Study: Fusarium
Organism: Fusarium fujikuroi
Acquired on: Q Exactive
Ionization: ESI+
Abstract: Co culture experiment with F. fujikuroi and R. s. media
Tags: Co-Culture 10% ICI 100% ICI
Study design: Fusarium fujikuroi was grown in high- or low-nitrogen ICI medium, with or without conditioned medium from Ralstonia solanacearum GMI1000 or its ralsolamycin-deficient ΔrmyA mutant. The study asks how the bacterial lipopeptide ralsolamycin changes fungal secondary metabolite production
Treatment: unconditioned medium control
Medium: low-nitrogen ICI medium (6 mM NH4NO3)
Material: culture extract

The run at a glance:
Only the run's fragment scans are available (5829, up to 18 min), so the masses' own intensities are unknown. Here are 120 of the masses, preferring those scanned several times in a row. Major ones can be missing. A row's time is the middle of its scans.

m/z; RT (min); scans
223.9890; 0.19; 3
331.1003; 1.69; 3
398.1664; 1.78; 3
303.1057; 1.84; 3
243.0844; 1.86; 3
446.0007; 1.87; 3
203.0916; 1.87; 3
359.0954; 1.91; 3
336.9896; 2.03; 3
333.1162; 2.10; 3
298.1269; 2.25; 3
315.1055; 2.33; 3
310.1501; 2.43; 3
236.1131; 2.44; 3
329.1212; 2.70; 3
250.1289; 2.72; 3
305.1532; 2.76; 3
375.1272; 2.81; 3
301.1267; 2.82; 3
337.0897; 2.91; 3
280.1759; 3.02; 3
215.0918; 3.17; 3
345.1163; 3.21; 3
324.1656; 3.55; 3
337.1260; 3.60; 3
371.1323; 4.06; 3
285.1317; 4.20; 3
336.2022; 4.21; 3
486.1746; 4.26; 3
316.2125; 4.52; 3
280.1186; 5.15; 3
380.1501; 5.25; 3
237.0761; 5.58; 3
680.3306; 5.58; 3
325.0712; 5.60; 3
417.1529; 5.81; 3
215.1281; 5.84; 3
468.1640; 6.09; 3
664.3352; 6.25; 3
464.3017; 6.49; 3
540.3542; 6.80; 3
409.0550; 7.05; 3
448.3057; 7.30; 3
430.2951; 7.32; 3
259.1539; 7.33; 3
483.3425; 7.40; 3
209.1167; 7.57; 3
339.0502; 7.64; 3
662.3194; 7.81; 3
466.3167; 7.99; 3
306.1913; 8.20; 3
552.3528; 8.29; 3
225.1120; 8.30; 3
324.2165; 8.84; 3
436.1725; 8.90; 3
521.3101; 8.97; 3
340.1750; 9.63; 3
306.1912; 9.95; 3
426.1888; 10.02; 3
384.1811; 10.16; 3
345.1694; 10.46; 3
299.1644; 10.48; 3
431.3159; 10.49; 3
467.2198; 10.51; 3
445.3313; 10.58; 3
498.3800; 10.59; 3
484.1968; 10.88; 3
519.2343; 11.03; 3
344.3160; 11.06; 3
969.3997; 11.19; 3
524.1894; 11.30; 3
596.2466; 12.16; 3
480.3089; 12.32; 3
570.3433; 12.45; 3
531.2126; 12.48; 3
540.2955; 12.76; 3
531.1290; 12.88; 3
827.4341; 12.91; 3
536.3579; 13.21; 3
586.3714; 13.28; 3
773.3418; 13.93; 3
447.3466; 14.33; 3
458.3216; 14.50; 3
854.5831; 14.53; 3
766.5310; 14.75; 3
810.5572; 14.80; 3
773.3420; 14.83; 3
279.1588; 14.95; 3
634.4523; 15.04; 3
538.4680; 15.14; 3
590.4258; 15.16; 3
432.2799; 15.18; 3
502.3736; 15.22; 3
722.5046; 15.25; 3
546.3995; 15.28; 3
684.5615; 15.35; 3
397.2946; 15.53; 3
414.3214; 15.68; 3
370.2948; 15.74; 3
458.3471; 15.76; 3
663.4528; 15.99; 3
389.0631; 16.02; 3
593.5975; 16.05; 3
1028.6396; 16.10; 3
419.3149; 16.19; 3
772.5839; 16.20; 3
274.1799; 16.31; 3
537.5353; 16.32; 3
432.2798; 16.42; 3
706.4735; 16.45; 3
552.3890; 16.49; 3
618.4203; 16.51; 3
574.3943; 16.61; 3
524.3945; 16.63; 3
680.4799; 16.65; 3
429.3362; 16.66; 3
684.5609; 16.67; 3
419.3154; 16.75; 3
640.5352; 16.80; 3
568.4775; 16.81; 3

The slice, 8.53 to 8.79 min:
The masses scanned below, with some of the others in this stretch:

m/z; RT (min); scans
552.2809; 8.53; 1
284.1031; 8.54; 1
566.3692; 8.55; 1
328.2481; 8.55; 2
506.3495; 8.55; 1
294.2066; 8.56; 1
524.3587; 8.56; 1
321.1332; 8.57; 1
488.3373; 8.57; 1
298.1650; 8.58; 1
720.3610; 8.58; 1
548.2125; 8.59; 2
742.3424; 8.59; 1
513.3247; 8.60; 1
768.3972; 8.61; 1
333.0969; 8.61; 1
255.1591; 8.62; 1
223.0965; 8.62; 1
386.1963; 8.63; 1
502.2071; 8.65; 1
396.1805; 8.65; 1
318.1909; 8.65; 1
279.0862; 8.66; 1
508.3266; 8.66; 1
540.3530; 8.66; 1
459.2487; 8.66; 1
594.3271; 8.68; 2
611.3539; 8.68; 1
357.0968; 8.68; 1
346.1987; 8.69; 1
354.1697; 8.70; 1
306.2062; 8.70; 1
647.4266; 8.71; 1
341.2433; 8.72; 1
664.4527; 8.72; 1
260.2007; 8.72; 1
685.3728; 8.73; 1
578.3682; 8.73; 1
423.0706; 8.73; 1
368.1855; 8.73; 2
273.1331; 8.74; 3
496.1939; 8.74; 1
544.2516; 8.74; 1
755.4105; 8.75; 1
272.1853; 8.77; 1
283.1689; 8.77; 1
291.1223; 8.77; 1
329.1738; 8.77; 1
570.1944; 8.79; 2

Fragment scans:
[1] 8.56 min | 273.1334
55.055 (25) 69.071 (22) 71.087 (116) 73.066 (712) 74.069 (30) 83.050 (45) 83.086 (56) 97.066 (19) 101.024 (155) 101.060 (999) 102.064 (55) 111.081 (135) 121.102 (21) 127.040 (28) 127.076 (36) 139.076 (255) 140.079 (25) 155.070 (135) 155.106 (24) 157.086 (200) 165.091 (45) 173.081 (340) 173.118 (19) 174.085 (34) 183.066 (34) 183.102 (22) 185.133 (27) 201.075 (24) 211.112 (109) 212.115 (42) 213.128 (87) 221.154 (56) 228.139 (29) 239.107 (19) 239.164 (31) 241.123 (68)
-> Composition C13H21O6+; not identified further. Another ion of the same compound would help confirm this. Confidence 0.90.
Annotated peaks:
- m/z 71.087 C5H11+
- m/z 73.066 C4H9O+
- m/z 83.050 C5H7O+
- m/z 83.086 C6H11+
- m/z 101.024 C4H5O3+
- m/z 101.060 C5H9O2+
- m/z 111.081 C7H11O+
- m/z 139.076 C8H11O2+
- m/z 155.070 C8H11O3+
- m/z 157.086 C8H13O3+
- m/z 165.091 C10H13O2+
- m/z 173.081 C8H13O4+

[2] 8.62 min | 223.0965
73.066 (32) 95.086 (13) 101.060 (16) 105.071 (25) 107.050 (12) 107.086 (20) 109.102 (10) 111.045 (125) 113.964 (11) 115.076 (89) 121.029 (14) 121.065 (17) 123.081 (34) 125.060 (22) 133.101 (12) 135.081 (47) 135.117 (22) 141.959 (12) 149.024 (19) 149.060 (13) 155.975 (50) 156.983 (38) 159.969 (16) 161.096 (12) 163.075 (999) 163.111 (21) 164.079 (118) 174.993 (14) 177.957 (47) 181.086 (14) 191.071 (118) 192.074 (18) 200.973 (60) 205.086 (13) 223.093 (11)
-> Likely formula C12H14O4 ([M+H]+, ion C12H15O4+). Confidence 0.92.
Annotated peaks:
- m/z 111.045 C6H7O2+
- m/z 115.076 C6H11O2+
- m/z 135.081 C9H11O+ (C3H4O3 lost)
- m/z 163.075 C10H11O2+ (C2H4O2 lost)
- m/z 191.071 C11H11O3+ (CH4O lost)

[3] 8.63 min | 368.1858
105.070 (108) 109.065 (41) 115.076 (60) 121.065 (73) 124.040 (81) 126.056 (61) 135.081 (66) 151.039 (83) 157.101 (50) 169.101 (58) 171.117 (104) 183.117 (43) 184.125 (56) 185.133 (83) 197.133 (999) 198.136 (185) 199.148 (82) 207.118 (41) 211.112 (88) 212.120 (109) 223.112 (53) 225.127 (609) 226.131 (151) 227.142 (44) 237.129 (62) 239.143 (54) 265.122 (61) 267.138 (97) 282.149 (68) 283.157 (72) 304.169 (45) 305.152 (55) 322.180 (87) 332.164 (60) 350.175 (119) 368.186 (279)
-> Composition C22H26NO4+; not identified further. Confidence 0.99.
Annotated peaks:
- m/z 105.070 C8H9+
- m/z 109.065 C7H9O+
- m/z 115.076 C6H11O2+
- m/z 121.065 C8H9O+
- m/z 124.040 C6H6NO2+
- m/z 126.056 C6H8NO2+
- m/z 135.081 C9H11O+
- m/z 151.039 C8H7O3+
- m/z 157.101 C12H13+
- m/z 169.101 C13H13+
- m/z 171.117 C13H15+
- m/z 183.117 C14H15+
- m/z 185.133 C14H17+
- m/z 197.133 C15H17+
- m/z 199.148 C15H19+
- m/z 207.118 C16H15+
- m/z 211.112 C15H15O+
- m/z 212.120 C15H16O+•
- m/z 223.112 C16H15O+
- m/z 225.127 C16H17O+
- m/z 237.129 C17H17O+
- m/z 239.143 C17H19O+
- m/z 265.122 C18H17O2+
- m/z 267.138 C18H19O2+
- m/z 282.149 C18H20NO2+ (C4H6O2 lost)
- m/z 322.180 C21H24NO2+ (CH2O2 lost)
- m/z 332.164 C22H22NO2+ (2 H2O lost)
- m/z 350.175 C22H24NO3+ (H2O lost)
- m/z 368.186 C22H26NO4+ precursor

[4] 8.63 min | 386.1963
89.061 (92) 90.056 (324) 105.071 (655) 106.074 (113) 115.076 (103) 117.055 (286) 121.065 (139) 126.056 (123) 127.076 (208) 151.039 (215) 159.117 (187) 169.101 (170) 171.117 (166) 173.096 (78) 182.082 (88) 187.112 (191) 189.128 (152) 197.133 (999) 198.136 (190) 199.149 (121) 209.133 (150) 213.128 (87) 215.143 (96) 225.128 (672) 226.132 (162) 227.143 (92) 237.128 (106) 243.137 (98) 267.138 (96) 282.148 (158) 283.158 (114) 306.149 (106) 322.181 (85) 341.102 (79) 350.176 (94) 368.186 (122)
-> Composition C22H28NO5+; not identified further. Confidence 0.94.
Annotated peaks:
- m/z 90.056 C3H8NO2+
- m/z 105.071 C8H9+
- m/z 115.076 C6H11O2+
- m/z 117.055 C5H9O3+
- m/z 121.065 C8H9O+
- m/z 126.056 C6H8NO2+
- m/z 127.076 C7H11O2+
- m/z 151.039 C8H7O3+
- m/z 159.117 C12H15+
- m/z 169.101 C13H13+
- m/z 171.117 C13H15+
- m/z 173.096 C12H13O+
- m/z 182.082 C9H12NO3+
- m/z 187.112 C13H15O+
- m/z 189.128 C13H17O+
- m/z 197.133 C15H17+
- m/z 199.149 C15H19+
- m/z 209.133 C16H17+
- m/z 213.128 C15H17O+
- m/z 215.143 C15H19O+
- m/z 225.128 C16H17O+
- m/z 227.143 C16H19O+
- m/z 237.128 C17H17O+
- m/z 267.138 C18H19O2+
- m/z 282.148 C15H22O5+•
- m/z 283.158 C18H21NO2+•
- m/z 306.149 C20H20NO2+
- m/z 322.181 C21H24NO2+ (CH2O2 + H2O lost)
- m/z 350.176 C22H24NO3+ (2 H2O lost)
- m/z 368.186 C22H26NO4+ (H2O lost)

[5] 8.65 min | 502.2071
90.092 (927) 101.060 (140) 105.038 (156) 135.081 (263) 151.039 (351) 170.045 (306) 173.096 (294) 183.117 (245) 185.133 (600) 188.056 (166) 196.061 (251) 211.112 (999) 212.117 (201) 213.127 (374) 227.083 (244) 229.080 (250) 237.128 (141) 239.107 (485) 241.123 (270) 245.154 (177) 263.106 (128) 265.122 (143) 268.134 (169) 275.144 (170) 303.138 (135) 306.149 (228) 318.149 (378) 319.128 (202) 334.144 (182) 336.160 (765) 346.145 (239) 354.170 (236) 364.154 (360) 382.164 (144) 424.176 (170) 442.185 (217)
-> Likely formula C26H31NO9 ([M+H]+, ion C26H32NO9+). Confidence 0.95.
Annotated peaks:
- m/z 90.092 C4H12NO+
- m/z 101.060 C5H9O2+
- m/z 135.081 C9H11O+
- m/z 151.039 C8H7O3+
- m/z 170.045 C7H8NO4+
- m/z 173.096 C12H13O+
- m/z 183.117 C14H15+
- m/z 185.133 C14H17+
- m/z 188.056 C7H10NO5+
- m/z 196.061 C9H10NO4+
- m/z 211.112 C15H15O+
- m/z 213.127 C15H17O+
- m/z 237.128 C17H17O+
- m/z 239.107 C16H15O2+
- m/z 241.123 C16H17O2+
- m/z 245.154 C16H21O2+
- m/z 263.106 C18H15O2+
- m/z 265.122 C18H17O2+
- m/z 268.134 C17H18NO2+
- m/z 275.144 C20H19O+
- m/z 303.138 C21H19O2+
- m/z 306.149 C20H20NO2+
- m/z 318.149 C21H20NO2+
- m/z 319.128 C13H21NO8+•
- m/z 334.144 C21H20NO3+
- m/z 336.160 C21H22NO3+
- m/z 354.170 C21H24NO4+
- m/z 364.154 C22H22NO4+
- m/z 382.164 C19H26O8+•
- m/z 424.176 C24H26NO6+ (C2H6O3 lost)
- m/z 442.185 C24H28NO7+ (C2H4O2 lost)

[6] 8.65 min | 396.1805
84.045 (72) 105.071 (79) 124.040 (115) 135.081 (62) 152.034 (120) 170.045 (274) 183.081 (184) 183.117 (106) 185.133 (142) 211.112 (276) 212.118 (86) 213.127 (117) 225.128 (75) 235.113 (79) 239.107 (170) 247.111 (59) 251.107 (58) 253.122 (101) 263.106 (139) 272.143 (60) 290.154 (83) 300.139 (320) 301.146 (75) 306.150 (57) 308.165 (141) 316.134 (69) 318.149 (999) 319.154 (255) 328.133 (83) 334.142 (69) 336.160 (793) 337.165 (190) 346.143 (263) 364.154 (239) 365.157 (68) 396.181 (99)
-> Likely formula C23H25NO5 ([M+H]+, ion C23H26NO5+). Confidence 0.80.
Annotated peaks:
- m/z 84.045 C4H6NO+
- m/z 105.071 C8H9+
- m/z 124.040 C6H6NO2+
- m/z 135.081 C9H11O+
- m/z 152.034 C7H6NO3+
- m/z 170.045 C7H8NO4+
- m/z 183.081 C13H11O+
- m/z 183.117 C14H15+
- m/z 185.133 C14H17+
- m/z 211.112 C15H15O+
- m/z 213.127 C15H17O+
- m/z 225.128 C16H17O+
- m/z 235.113 C17H15O+
- m/z 239.107 C16H15O2+
- m/z 247.111 C18H15O+
- m/z 251.107 C17H15O2+
- m/z 253.122 C17H17O2+
- m/z 263.106 C18H15O2+
- m/z 290.154 C20H20NO+
- m/z 300.139 C21H18NO+
- m/z 306.150 C20H20NO2+ (C3H6O3 lost)
- m/z 308.165 C20H22NO2+ (C3H4O3 lost)
- m/z 316.134 C21H18NO2+
- m/z 318.149 C21H20NO2+ (C2H6O3 lost)
- m/z 328.133 C22H18NO2+
- m/z 336.160 C21H22NO3+ (C2H4O2 lost)
- m/z 346.143 C22H20NO3+
- m/z 364.154 C22H22NO4+ (CH4O lost)
- m/z 396.181 C23H26NO5+ precursor

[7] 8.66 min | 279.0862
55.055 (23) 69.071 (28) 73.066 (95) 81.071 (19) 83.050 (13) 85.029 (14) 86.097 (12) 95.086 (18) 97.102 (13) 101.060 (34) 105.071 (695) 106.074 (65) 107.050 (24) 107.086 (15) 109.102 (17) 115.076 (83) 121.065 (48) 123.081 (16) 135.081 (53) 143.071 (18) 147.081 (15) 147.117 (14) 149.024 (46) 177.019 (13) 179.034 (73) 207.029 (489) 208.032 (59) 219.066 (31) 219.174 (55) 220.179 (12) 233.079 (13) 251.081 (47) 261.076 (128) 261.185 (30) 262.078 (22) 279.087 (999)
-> Likely formula C14H14O6 ([M+H]+, ion C14H15O6+). Confidence 0.96.
Annotated peaks:
- m/z 69.071 C5H9+
- m/z 73.066 C4H9O+
- m/z 101.060 C5H9O2+
- m/z 105.071 C8H9+
- m/z 115.076 C6H11O2+
- m/z 121.065 C8H9O+
- m/z 135.081 C9H11O+
- m/z 149.024 C8H5O3+
- m/z 179.034 C9H7O4+
- m/z 207.029 C10H7O5+ (C4H8O lost)
- m/z 219.066 C12H11O4+ (C2H4O2 lost)
- m/z 261.076 C14H13O5+ (H2O lost)
- m/z 279.087 C14H15O6+ precursor

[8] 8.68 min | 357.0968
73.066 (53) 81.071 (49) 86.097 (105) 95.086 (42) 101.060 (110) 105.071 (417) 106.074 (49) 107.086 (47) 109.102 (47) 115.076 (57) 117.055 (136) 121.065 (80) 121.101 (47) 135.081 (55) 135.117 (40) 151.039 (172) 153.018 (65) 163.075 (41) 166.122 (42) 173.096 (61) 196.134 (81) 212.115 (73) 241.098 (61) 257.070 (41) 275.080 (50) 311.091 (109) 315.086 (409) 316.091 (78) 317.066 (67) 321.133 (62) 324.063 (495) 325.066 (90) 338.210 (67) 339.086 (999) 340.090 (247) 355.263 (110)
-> Precursor ion composition C19H17O7+; no structure assigned.
Annotated peaks:
- m/z 73.066 C4H9O+
- m/z 81.071 C6H9+
- m/z 95.086 C7H11+
- m/z 101.060 C5H9O2+
- m/z 105.071 C8H9+
- m/z 107.086 C8H11+
- m/z 117.055 C5H9O3+
- m/z 121.065 C8H9O+
- m/z 135.081 C9H11O+
- m/z 151.039 C8H7O3+
- m/z 153.018 C7H5O4+
- m/z 163.075 C10H11O2+
- m/z 173.096 C12H13O+
- m/z 311.091 C18H15O5+ (CH2O2 lost)
- m/z 315.086 C17H15O6+ (C2H2O lost)
- m/z 317.066 C16H13O7+ (C3H4 lost)
- m/z 324.063 C18H12O6+•
- m/z 339.086 C19H15O6+ (H2O lost)

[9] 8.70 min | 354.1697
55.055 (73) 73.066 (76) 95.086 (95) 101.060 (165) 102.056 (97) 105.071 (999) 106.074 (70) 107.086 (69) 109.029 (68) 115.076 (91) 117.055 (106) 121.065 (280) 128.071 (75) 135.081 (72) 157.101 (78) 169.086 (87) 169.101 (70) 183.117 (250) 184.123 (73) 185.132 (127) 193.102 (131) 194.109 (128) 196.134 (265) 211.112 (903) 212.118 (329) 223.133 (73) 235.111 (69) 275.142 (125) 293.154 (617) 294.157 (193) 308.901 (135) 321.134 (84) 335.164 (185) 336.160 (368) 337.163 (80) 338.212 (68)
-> Composition C21H24NO4+; not identified further. Confidence 0.99.
Annotated peaks:
- m/z 55.055 C4H7+
- m/z 73.066 C4H9O+
- m/z 95.086 C7H11+
- m/z 101.060 C5H9O2+
- m/z 102.056 C4H8NO2+
- m/z 105.071 C8H9+
- m/z 107.086 C8H11+
- m/z 109.029 C6H5O2+
- m/z 115.076 C6H11O2+
- m/z 117.055 C5H9O3+
- m/z 121.065 C8H9O+
- m/z 128.071 C6H10NO2+
- m/z 135.081 C9H11O+
- m/z 157.101 C12H13+
- m/z 169.086 C9H13O3+
- m/z 169.101 C13H13+
- m/z 183.117 C14H15+
- m/z 185.132 C14H17+
- m/z 193.102 C15H13+
- m/z 194.109 C15H14+•
- m/z 196.134 C11H18NO2+
- m/z 211.112 C15H15O+
- m/z 223.133 C13H19O3+
- m/z 235.111 C17H15O+
- m/z 293.154 C20H21O2+ (CH3NO2 lost)
- m/z 336.160 C21H22NO3+ (H2O lost)

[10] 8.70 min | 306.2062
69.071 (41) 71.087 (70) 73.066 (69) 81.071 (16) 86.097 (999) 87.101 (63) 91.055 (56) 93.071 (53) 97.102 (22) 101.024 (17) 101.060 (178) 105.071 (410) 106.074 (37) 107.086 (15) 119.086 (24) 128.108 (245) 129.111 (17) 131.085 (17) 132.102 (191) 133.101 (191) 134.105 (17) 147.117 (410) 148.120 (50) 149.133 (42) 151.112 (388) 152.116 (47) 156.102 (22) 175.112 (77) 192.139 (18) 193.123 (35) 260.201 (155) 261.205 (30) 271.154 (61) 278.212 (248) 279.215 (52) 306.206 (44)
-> Composition C18H28NO3+; not identified further. Confidence 1.00.
Annotated peaks:
- m/z 69.071 C5H9+
- m/z 71.087 C5H11+
- m/z 73.066 C4H9O+
- m/z 86.097 C5H12N+
- m/z 91.055 C7H7+
- m/z 93.071 C7H9+
- m/z 101.060 C5H9O2+
- m/z 105.071 C8H9+
- m/z 128.108 C7H14NO+
- m/z 132.102 C6H14NO2+
- m/z 133.101 C10H13+
- m/z 147.117 C11H15+
- m/z 149.133 C11H17+
- m/z 151.112 C10H15O+
- m/z 175.112 C12H15O+
- m/z 260.201 C17H26NO+ (CH2O2 lost)
- m/z 278.212 C17H28NO2+ (CO lost)
- m/z 306.206 C18H28NO3+ precursor

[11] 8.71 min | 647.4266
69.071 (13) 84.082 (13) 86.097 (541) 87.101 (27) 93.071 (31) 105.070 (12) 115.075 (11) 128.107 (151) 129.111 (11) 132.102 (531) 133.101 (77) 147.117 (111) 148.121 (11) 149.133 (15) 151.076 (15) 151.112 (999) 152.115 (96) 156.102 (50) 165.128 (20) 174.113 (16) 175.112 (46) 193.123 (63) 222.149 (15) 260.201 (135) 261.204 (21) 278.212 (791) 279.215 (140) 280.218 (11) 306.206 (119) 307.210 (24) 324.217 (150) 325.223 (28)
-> Composition C36H59N2O8+; not identified further. Confidence 1.00.
Annotated peaks:
- m/z 86.097 C5H12N+
- m/z 128.107 C7H14NO+
- m/z 132.102 C6H14NO2+
- m/z 133.101 C10H13+
- m/z 147.117 C11H15+
- m/z 151.112 C10H15O+
- m/z 156.102 C8H14NO2+
- m/z 175.112 C12H15O+
- m/z 193.123 C12H17O2+
- m/z 260.201 C17H26NO+
- m/z 278.212 C17H28NO2+
- m/z 306.206 C18H28NO3+
- m/z 324.217 C18H30NO4+

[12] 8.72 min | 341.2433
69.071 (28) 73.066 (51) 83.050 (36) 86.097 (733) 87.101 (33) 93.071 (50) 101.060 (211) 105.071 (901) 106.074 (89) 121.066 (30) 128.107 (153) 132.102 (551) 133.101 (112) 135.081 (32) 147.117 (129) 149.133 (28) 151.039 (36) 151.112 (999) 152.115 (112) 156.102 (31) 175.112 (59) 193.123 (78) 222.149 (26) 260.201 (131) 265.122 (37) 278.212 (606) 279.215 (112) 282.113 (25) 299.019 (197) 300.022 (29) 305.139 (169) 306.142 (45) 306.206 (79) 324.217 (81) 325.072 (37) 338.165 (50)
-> [M+NH4]+ of C18H29NO4; probably JA-L-Ile, CCC=CCC1C(=O)CCC1CC(=O)NC(C(=O)O)C(C)CC or a near isomer. Confidence 0.82.
Ranked candidates for C18H29NO4 [M+NH4]+:
- 0.31 JA-L-Ile, CCC=CCC1C(=O)CCC1CC(=O)NC(C(=O)O)C(C)CC
- 0.06 CCC=CCC1C(=O)CCC1CC(=O)NC(CC(C)C)C(=O)O
- 0.63 not listed
Annotated peaks:
- m/z 73.066 C4H9O+
- m/z 86.097 C5H12N+
- m/z 93.071 C7H9+
- m/z 101.060 C5H9O2+
- m/z 105.071 C8H9+
- m/z 128.107 C7H14NO+
- m/z 132.102 C6H14NO2+
- m/z 133.101 C10H13+
- m/z 147.117 C11H15+
- m/z 151.112 C10H15O+
- m/z 175.112 C12H15O+
- m/z 193.123 C12H17O2+
- m/z 260.201 C17H26NO+
- m/z 278.212 C17H28NO2+ (CH5NO2 lost)
- m/z 306.206 C18H28NO3+ (H2O + NH3 lost)
- m/z 324.217 C18H30NO4+ (NH3 lost)

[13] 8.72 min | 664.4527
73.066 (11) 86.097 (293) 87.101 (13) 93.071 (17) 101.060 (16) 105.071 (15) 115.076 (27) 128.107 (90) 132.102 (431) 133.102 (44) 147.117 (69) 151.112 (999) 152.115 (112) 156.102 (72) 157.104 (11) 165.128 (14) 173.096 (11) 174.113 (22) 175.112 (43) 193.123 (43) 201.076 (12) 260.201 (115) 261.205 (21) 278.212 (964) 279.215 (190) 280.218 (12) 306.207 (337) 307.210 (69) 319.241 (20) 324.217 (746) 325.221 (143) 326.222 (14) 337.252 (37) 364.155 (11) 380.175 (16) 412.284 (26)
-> Elutes with scan 12, and together they fit one molecule, C18H29NO4, as [M+NH4]+ there and [2M+NH4]+ here. [2M+NH4]+ of C18H29NO4; probably JA-L-Ile, CCC=CCC1C(=O)CCC1CC(=O)NC(C(=O)O)C(C)CC or a near isomer. Another ion of the same compound would help confirm this. Confidence 0.83.
Annotated peaks:
- m/z 86.097 C5H12N+
- m/z 128.107 C7H14NO+
- m/z 132.102 C6H14NO2+
- m/z 133.102 C10H13+
- m/z 147.117 C11H15+
- m/z 151.112 C10H15O+
- m/z 156.102 C8H14NO2+
- m/z 175.112 C12H15O+
- m/z 193.123 C12H17O2+
- m/z 260.201 C17H26NO+
- m/z 278.212 C17H28NO2+
- m/z 306.207 C18H28NO3+
- m/z 324.217 C18H30NO4+

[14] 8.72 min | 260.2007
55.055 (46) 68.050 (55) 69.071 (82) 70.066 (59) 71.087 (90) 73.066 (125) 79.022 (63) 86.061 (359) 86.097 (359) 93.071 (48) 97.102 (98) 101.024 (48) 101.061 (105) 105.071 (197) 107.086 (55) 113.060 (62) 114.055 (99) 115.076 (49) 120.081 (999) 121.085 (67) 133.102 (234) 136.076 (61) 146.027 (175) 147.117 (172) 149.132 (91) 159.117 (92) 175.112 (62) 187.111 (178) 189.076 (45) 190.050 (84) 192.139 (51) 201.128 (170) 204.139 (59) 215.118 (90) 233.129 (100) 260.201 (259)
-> Likely formula C17H25NO ([M+H]+, ion C17H26NO+). Confidence 0.72.
Annotated peaks:
- m/z 55.055 C4H7+
- m/z 68.050 C4H6N+
- m/z 69.071 C5H9+
- m/z 70.066 C4H8N+
- m/z 71.087 C5H11+
- m/z 73.066 C4H9O+
- m/z 86.061 C4H8NO+
- m/z 86.097 C5H12N+
- m/z 93.071 C7H9+
- m/z 97.102 C7H13+
- m/z 105.071 C8H9+
- m/z 107.086 C8H11+
- m/z 120.081 C8H10N+
- m/z 133.102 C10H13+
- m/z 136.076 C8H10NO+
- m/z 147.117 C11H15+
- m/z 149.132 C11H17+
- m/z 159.117 C12H15+
- m/z 175.112 C12H15O+ (C5H11N lost)
- m/z 192.139 C12H18NO+ (C5H8 lost)
- m/z 201.128 C14H17O+ (C3H9N lost)
- m/z 204.139 C13H18NO+ (C4H8 lost)
- m/z 260.201 C17H26NO+ precursor

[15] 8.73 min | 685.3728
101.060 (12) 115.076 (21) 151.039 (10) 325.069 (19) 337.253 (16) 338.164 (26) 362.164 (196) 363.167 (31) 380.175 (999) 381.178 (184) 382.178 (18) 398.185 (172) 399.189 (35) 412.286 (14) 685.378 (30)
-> Candidate ion formulas, none certain: C34H57N2O10S+, score 0.27. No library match.

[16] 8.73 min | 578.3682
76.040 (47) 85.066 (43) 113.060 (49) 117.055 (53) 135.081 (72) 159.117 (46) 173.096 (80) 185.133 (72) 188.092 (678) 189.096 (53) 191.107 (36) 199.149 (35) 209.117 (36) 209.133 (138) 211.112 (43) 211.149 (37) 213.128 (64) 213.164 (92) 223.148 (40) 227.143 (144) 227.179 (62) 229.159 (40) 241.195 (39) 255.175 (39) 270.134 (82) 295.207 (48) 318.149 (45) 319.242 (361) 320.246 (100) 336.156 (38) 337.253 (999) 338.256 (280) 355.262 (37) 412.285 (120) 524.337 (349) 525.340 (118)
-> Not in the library, but it fragments like Asp-CA (CC(CCC(=O)NC(CC(=O)O)C(=O)O)C1CCC2C3C(O)CC4CC(O)CCC4(C)C3CC(O)C12C) offset by +54.0470 = +C4H6. So [M+H]+ of C32H51NO8. The link is tentative.
Annotated peaks:
- m/z 159.117 C12H15+
- m/z 185.133 C14H17+
- m/z 188.092 C8H14NO4+
- m/z 199.149 C15H19+
- m/z 209.133 C16H17+
- m/z 211.149 C16H19+
- m/z 213.164 C16H21+
- m/z 223.148 C17H19+
- m/z 227.143 C16H19O+
- m/z 227.179 C17H23+
- m/z 229.159 C16H21O+
- m/z 241.195 C18H25+
- m/z 255.175 C18H23O+
- m/z 270.134 C13H20NO5+
- m/z 295.207 C21H27O+
- m/z 337.253 C24H33O+
- m/z 524.337 C32H46NO5+ (3 H2O lost)

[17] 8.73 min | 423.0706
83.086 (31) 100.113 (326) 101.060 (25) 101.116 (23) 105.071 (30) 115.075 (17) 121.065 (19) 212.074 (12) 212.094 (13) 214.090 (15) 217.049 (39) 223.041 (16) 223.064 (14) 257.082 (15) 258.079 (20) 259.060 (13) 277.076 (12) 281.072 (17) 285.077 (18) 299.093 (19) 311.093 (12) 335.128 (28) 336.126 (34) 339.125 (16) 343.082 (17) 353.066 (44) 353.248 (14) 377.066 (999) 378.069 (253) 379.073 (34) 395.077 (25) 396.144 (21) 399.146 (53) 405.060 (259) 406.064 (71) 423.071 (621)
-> Likely formula C22H14O9 ([M+H]+, ion C22H15O9+). Confidence 0.92.
Ranked candidates for C22H14O9 [M+H]+:
- 0.20 Aurintricarboxylic acid, O=C(O)C1=CC(=C(c2ccc(O)c(C(=O)O)c2)c2ccc(O)c(C(=O)O)c2)C=CC1=O
- 0.80 not listed
Annotated peaks:
- m/z 353.066 C19H13O7+ (C3H2O2 lost)
- m/z 377.066 C21H13O7+ (CH2O2 lost)
- m/z 405.060 C22H13O8+ (H2O lost)
- m/z 423.071 C22H15O9+ precursor

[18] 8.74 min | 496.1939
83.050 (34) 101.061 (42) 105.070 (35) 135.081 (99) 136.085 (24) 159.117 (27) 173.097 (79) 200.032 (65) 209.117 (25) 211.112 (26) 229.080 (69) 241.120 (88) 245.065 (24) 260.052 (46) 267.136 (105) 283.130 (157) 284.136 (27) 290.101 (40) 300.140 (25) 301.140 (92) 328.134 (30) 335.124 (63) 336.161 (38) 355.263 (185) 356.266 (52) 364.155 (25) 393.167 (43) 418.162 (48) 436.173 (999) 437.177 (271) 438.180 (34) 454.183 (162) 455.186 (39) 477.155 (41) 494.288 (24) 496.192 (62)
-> Likely formula C25H31NO8 ([M+Na]+, ion C25H31NNaO8+). Confidence 0.96.
Annotated peaks:
- m/z 101.061 C5H9O2+
- m/z 135.081 C9H11O+
- m/z 173.097 C12H13O+
- m/z 200.032 C9H7NNaO3+
- m/z 241.120 C14H18NaO2+
- m/z 267.136 C16H20NaO2+
- m/z 283.130 C16H20NaO3+
- m/z 290.101 C13H17NNaO5+
- m/z 393.167 C22H26NaO5+
- m/z 418.162 C23H25NNaO5+ (C2H6O3 lost)
- m/z 436.173 C23H27NNaO6+ (C2H4O2 lost)
- m/z 454.183 C23H29NNaO7+ (C2H2O lost)
- m/z 496.192 C25H31NNaO8+ precursor

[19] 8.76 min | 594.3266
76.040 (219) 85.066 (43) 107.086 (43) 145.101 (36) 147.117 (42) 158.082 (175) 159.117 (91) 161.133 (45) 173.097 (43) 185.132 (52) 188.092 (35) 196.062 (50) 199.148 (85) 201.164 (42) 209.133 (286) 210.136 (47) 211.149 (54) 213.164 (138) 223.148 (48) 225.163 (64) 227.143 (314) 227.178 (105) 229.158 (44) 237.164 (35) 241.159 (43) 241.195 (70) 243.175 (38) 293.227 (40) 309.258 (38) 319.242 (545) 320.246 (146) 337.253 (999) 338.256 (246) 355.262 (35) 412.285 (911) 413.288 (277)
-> Low-mass fragments fit 159.117 C12H15+, 76.040 C2H6NO2+. Formula: undetermined. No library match.

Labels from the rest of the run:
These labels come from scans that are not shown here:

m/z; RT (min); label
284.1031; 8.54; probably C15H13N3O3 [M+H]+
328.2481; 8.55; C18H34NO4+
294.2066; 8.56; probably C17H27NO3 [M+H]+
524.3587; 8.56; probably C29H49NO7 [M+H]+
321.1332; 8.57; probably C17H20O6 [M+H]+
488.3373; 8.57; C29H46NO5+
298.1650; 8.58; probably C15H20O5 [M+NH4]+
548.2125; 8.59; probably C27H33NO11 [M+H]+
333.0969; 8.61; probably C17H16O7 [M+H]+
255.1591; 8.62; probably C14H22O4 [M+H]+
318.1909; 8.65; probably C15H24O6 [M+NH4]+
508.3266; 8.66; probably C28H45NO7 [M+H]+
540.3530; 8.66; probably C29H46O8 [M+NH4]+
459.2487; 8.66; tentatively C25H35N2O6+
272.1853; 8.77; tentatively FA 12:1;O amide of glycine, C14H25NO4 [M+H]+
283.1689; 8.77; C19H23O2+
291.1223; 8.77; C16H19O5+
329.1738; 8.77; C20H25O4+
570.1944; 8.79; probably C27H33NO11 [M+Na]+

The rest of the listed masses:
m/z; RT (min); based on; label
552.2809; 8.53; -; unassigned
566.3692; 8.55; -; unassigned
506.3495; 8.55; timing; probably [M+H-H2O]+ of the molecule that gives 524.3587 (C29H49NO7)
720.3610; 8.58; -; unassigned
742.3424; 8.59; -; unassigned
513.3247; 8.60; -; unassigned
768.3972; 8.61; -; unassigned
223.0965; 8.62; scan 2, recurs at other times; probably C12H14O4 [M+H]+ (perhaps background, or a peak's tail)
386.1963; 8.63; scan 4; C22H28NO5+
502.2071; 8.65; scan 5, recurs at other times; probably C26H31NO9 [M+H]+ (perhaps background, or a peak's tail)
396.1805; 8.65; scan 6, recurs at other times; probably C23H25NO5 [M+H]+ (perhaps background, or a peak's tail)
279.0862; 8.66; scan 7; probably C14H14O6 [M+H]+
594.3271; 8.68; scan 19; unassigned
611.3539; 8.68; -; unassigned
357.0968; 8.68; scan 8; C19H17O7+
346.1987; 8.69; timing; probably [M+Na]+ of the molecule that gives 341.2433 (likely JA-L-Ile or an isomer)
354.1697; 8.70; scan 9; C21H24NO4+
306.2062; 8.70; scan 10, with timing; probably [M+H-H2O]+ of the molecule that gives 341.2433 (likely JA-L-Ile or an isomer)
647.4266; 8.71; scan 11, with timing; probably [2M+H]+ of the molecule that gives 341.2433 (likely JA-L-Ile or an isomer)
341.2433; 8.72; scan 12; likely JA-L-Ile or an isomer, C18H29NO4 [M+NH4]+
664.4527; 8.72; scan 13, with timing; probably [2M+NH4]+ of the molecule that gives 341.2433 (likely JA-L-Ile or an isomer)
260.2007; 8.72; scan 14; probably C17H25NO [M+H]+
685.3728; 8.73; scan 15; unassigned
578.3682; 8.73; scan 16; probably C32H51NO8 [M+H]+
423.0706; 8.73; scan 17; probably C22H14O9 [M+H]+
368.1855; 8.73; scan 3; C22H26NO4+
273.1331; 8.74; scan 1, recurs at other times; probably C13H21O6+ (perhaps background, or a peak's tail)
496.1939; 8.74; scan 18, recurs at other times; probably C25H31NO8 [M+Na]+ (perhaps background, or a peak's tail)
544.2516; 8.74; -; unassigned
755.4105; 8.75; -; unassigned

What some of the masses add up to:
- At 8.56 min, 2 masses probably come from one molecule, C29H49NO7: 524.3587 [M+H]+ and 506.3495 [M+H-H2O]+.
- At 8.72 min, 5 masses probably come from one molecule, likely JA-L-Ile or an isomer (C18H29NO4): 341.2433 [M+NH4]+, 346.1987 [M+Na]+, 306.2062 [M+H-H2O]+, 647.4266 [2M+H]+ and 664.4527 [2M+NH4]+.